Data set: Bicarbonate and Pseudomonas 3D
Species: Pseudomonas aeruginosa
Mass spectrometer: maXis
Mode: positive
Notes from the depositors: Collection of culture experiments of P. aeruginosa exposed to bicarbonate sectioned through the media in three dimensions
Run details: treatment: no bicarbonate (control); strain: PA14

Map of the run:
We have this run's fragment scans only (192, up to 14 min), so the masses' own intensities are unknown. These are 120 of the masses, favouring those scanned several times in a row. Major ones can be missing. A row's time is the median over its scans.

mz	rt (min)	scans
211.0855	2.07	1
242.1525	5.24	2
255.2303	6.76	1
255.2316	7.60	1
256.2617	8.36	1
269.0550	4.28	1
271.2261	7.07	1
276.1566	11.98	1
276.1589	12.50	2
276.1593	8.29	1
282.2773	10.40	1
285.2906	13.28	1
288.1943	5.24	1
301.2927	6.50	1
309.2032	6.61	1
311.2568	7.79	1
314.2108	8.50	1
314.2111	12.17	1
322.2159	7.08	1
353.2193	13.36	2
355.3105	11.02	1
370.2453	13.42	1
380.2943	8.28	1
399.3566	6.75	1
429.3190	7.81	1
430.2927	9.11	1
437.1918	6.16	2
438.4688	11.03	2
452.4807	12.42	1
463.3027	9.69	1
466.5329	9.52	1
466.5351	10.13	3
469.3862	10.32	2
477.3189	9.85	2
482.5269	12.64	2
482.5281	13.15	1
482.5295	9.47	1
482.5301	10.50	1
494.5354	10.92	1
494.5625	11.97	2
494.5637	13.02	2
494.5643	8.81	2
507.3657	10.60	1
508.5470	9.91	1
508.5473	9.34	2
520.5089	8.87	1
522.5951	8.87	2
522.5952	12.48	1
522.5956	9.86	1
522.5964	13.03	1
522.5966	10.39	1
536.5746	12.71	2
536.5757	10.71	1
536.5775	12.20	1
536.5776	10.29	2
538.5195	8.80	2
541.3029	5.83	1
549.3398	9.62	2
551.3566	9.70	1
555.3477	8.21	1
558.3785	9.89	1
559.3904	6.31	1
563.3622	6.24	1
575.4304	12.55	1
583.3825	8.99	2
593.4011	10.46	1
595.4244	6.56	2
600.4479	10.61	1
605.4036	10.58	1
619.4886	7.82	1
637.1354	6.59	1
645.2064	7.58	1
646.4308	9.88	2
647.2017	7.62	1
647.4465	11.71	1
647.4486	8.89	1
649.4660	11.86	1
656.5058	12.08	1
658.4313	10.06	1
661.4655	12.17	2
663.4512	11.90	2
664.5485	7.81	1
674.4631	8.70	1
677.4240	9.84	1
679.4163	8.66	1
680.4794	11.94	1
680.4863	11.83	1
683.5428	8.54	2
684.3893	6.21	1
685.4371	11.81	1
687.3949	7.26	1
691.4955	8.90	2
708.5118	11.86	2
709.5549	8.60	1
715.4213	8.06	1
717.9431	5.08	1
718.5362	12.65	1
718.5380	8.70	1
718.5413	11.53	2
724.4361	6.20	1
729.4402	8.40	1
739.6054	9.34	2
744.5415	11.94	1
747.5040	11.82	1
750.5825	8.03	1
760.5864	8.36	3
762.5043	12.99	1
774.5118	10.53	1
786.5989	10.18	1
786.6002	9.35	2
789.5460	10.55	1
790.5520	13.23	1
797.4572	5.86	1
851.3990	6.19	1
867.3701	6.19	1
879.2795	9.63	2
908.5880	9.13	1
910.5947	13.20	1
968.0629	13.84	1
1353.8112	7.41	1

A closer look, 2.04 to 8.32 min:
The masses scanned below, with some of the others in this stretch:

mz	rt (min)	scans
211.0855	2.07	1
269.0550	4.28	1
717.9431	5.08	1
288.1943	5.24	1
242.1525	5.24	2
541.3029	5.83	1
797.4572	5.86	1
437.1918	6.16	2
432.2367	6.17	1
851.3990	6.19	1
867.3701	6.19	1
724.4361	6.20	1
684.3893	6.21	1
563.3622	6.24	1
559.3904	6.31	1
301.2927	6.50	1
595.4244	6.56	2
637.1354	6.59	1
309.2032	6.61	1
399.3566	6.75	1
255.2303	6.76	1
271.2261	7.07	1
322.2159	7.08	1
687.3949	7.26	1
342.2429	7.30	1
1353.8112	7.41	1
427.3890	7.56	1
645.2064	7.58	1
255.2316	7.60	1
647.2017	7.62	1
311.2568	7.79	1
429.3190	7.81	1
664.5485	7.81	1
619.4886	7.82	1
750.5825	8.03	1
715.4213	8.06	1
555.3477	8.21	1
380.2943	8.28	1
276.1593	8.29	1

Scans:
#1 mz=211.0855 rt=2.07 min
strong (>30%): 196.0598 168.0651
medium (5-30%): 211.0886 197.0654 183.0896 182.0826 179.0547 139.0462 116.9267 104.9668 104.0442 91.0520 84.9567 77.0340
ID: Best ion formula, uncertain: C13H11N2O+. Much of the strong signal is not assigned to this ion.

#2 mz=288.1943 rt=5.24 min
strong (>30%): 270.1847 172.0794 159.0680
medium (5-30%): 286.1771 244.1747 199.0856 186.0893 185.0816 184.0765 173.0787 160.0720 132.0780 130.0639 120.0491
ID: Best ion formula, uncertain: C18H26NO2+. Much of the strong signal is not assigned to this ion.

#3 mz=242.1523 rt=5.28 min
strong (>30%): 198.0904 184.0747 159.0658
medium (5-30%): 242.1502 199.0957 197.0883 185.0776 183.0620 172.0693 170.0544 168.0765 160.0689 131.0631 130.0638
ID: No confident match or formula.

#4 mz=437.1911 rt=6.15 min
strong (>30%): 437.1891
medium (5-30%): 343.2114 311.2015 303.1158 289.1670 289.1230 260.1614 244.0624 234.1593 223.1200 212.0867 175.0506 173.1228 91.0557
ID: Best ion formula, uncertain: C24H30NaO6+. A better scan would help confirm this.

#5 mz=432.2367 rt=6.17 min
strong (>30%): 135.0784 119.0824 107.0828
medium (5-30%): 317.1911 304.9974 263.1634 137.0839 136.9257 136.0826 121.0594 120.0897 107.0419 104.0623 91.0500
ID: Best ion formula, uncertain: C24H34NO6+. A better scan would help confirm this. Much of the strong signal is not assigned to this ion.

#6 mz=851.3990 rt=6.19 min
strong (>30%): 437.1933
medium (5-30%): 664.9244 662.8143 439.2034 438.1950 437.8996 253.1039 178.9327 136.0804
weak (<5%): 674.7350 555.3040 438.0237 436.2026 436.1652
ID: Best ion formula, uncertain: C48H60NaO12+. A better scan would help confirm this.
Peaks: 555.3040 = C34H44NaO5+; 253.1039 = C11H18NaO5+

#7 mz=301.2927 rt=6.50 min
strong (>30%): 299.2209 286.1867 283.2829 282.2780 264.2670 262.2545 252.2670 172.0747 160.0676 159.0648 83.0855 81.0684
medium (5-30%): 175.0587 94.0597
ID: Mass differences fit H2O to 283.2829. Low-mass fragments fit 83.0855 C6H11+.

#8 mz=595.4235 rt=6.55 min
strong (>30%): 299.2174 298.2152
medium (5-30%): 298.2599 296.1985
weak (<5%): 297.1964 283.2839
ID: Best ion formula, uncertain: C40H55N2O2+. A better scan would help confirm this.
Peaks: 298.2152 = C20H28NO+; 297.1964 = C19H25N2O+; 296.1985 = C20H26NO+

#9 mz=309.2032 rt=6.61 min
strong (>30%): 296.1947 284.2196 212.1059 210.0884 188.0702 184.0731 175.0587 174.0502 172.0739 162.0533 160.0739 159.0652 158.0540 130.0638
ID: Unassigned.

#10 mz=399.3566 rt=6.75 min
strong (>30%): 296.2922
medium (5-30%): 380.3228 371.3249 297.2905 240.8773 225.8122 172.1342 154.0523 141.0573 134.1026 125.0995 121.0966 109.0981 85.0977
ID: C23H47N2O3+; most likely C23H46N2O3 as [M+H]+. No structure assigned. Class: Carboxylic acids and derivatives.
Peaks: 371.3249 = C21H43N2O3+; 297.2905 = C18H37N2O+; 296.2922 = C19H38NO+; 172.1342 = C9H18NO2+; 121.0966 = C4H13N2O2+
Candidates for C23H46N2O3 [M+H]+, with the chance of each: pendecamaine, CCCCCCCCCCCCCCCC(=O)NCCC[N+](C)(C)CC(=O)[O-]: 50%; not listed: 50%

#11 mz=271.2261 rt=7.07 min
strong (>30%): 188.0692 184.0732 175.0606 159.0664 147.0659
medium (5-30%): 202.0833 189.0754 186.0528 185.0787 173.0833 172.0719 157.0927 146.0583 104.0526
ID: Not annotated.

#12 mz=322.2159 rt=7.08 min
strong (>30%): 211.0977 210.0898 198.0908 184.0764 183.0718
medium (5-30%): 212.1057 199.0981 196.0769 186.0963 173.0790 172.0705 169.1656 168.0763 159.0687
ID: Unknown.

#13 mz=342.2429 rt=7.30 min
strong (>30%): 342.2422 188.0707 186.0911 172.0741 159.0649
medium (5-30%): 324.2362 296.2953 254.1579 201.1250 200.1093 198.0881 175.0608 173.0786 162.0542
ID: Ion formula C22H32NO2+; adduct and structure open. Much of the strong signal is not assigned to this ion.

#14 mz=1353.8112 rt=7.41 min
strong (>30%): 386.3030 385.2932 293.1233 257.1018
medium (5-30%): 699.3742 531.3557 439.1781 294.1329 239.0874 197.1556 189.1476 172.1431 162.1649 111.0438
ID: Best ion formula, uncertain: C68H121O26+. Another ion of the same compound would help confirm this.
Peaks: 439.1781 = C18H31O12+; 385.2932 = C22H41O5+; 293.1233 = C12H21O8+; 257.1018 = C12H17O6+; 189.1476 = C10H21O3+; 111.0438 = C6H7O2+

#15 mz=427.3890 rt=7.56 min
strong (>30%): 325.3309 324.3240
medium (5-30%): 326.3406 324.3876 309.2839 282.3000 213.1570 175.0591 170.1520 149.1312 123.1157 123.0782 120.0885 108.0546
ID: Best ion formula, uncertain: C25H51N2O3+. A better scan would help confirm this.
Peaks: 326.3406 = C21H44NO+; 324.3240 = C21H42NO+; 149.1312 = C11H17+; 123.1157 = C9H15+
Candidates for C25H50N2O3 [M+H]+, with the chance of each: carboxymethyl-dimethyl-[3-(octadecanoylamino)propyl]azanium, CCCCCCCCCCCCCCCCCC(=O)NCCC[N+](C)(C)CC(=O)[O-]: 24%; CC(C)CCCCCCCCCCCCCCC(=O)NCCC[N+](C)(C)CC(=O)[O-]: 4%; not listed: 72%

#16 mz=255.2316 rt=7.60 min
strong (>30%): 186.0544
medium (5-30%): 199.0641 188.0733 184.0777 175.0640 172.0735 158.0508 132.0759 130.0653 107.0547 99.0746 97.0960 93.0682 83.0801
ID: Best ion formula, uncertain: C16H31O2+. Much of the strong signal is not assigned to this ion.

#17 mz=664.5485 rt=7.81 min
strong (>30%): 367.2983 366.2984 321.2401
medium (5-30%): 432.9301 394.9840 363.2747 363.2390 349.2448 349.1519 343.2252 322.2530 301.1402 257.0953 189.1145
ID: Best ion formula, uncertain: C40H74NO6+.

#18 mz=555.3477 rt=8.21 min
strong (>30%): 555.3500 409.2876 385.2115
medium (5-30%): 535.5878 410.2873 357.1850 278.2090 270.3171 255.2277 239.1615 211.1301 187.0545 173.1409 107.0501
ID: Ion formula C28H52NaO9+; adduct and structure open. A better scan would help confirm this.

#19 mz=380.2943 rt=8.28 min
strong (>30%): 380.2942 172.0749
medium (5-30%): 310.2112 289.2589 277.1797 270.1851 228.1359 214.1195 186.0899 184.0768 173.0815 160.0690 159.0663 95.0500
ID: Best ion formula, uncertain: C26H38NO+.
Peaks: 270.1851 = C18H24NO+; 186.0899 = C12H12NO+; 184.0768 = C12H10NO+; 172.0749 = C11H10NO+; 95.0500 = C6H7O+
Candidates for C26H37NO [M+H]+, with the chance of each: 1-prop-2-enyl-2-[(E)-tetradec-1-enyl]quinolin-4-one, C=CCn1c(C=CCCCCCCCCCCCC)cc(=O)c2ccccc21: 7%; CCCCCCC=CCC=CCCCCCc1cc(=O)c2ccccc2n1C (in silico): 5%; not listed: 88%

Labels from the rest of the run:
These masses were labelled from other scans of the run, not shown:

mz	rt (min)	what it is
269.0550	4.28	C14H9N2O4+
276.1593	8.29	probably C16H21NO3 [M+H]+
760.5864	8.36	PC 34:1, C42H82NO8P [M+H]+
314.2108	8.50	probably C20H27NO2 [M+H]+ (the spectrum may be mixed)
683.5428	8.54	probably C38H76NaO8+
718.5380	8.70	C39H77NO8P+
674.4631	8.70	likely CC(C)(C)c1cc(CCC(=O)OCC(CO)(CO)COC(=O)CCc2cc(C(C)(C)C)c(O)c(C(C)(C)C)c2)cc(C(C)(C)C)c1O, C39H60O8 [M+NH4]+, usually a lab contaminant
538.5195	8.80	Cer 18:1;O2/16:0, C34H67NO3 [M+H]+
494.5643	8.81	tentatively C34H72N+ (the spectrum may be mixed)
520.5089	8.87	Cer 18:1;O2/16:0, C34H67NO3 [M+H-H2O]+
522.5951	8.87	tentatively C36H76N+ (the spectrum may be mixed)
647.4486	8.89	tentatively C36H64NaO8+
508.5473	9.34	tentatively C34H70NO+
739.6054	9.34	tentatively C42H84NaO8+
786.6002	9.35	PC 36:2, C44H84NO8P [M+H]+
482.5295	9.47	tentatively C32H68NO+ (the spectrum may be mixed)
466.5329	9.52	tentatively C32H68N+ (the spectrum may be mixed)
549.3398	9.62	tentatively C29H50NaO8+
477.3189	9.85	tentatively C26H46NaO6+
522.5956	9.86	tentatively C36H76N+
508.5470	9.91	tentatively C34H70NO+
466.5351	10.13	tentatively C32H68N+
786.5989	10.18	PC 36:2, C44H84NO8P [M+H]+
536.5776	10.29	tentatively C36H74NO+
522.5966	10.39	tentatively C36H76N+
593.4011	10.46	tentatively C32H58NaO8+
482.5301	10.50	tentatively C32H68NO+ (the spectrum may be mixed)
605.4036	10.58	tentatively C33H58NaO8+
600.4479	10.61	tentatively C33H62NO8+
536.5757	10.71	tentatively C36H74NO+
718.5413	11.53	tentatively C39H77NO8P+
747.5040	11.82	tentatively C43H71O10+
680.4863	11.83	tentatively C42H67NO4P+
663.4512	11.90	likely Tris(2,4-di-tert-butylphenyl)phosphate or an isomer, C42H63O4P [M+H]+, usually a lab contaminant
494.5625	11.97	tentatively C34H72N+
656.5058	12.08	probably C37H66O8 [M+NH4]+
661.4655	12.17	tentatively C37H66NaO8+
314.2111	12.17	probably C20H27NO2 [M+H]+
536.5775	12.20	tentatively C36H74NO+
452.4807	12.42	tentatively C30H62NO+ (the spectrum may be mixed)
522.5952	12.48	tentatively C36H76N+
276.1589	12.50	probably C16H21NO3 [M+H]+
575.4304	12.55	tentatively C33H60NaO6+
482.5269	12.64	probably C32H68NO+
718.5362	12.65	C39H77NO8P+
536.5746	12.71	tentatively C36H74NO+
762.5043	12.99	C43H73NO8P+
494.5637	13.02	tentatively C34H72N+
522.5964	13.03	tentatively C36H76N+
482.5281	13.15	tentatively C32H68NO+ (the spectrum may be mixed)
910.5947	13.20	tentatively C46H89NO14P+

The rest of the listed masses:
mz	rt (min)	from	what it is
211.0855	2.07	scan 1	tentatively C13H11N2O+ (the spectrum may be mixed)
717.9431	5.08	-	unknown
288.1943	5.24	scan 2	tentatively C18H26NO2+ (the spectrum may be mixed)
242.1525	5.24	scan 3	unknown
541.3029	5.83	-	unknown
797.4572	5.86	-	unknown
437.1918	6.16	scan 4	tentatively C24H30NaO6+
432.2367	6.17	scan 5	tentatively C24H34NO6+ (the spectrum may be mixed)
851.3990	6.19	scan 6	tentatively C48H60NaO12+
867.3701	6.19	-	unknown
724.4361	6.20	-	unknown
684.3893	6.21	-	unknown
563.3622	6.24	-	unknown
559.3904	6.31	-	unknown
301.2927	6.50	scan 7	unknown
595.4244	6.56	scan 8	tentatively C40H55N2O2+
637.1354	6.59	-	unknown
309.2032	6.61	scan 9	unknown
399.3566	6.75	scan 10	probably C23H46N2O3 [M+H]+
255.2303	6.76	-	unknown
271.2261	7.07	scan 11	unknown
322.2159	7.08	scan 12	unknown
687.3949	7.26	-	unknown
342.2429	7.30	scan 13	probably C22H32NO2+ (the spectrum may be mixed)
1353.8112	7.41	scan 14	tentatively C68H121O26+
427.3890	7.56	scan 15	tentatively C25H51N2O3+
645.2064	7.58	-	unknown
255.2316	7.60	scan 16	tentatively C16H31O2+ (the spectrum may be mixed)
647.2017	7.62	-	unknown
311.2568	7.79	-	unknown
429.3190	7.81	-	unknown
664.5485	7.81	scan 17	tentatively C40H74NO6+
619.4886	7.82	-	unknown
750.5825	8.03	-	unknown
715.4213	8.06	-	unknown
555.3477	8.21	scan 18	probably C28H52NaO9+
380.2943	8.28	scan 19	tentatively C26H38NO+
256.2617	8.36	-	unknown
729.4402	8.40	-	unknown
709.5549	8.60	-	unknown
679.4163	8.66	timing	probably [M+Na]+ of the molecule that gives 674.4631 (C39H60O8), usually a lab contaminant
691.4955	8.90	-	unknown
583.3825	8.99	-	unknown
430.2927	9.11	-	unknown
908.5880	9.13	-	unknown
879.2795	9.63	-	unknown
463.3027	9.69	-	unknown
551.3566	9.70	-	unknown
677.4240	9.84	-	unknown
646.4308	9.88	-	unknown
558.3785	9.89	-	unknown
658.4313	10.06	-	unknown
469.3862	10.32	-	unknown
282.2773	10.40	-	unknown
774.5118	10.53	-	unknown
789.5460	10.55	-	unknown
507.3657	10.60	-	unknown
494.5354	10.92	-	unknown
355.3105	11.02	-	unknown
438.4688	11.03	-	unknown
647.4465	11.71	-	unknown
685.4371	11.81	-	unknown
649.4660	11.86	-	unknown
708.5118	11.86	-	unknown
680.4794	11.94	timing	probably [M+NH4]+ of the molecule that gives 663.4512 (likely Tris(2,4-di-tert-butylphenyl)phosphate or an isomer), usually a lab contaminant
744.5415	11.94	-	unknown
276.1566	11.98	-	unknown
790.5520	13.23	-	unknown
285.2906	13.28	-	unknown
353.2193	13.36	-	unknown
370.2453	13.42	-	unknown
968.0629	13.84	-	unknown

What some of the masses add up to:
- At 8.70 min, 2 masses probably come from one molecule, likely CC(C)(C)c1cc(CCC(=O)OCC(CO)(CO)COC(=O)CCc2cc(C(C)(C)C)c(O)c(C(C)(C)C)c2)cc(C(C)(C)C)c1O (C39H60O8), usually a lab contaminant: 674.4631 [M+NH4]+ and 679.4163 [M+Na]+.
- At 11.90 min, 2 masses probably come from one molecule, likely Tris(2,4-di-tert-butylphenyl)phosphate or an isomer (C42H63O4P), usually a lab contaminant: 663.4512 [M+H]+ and 680.4794 [M+NH4]+.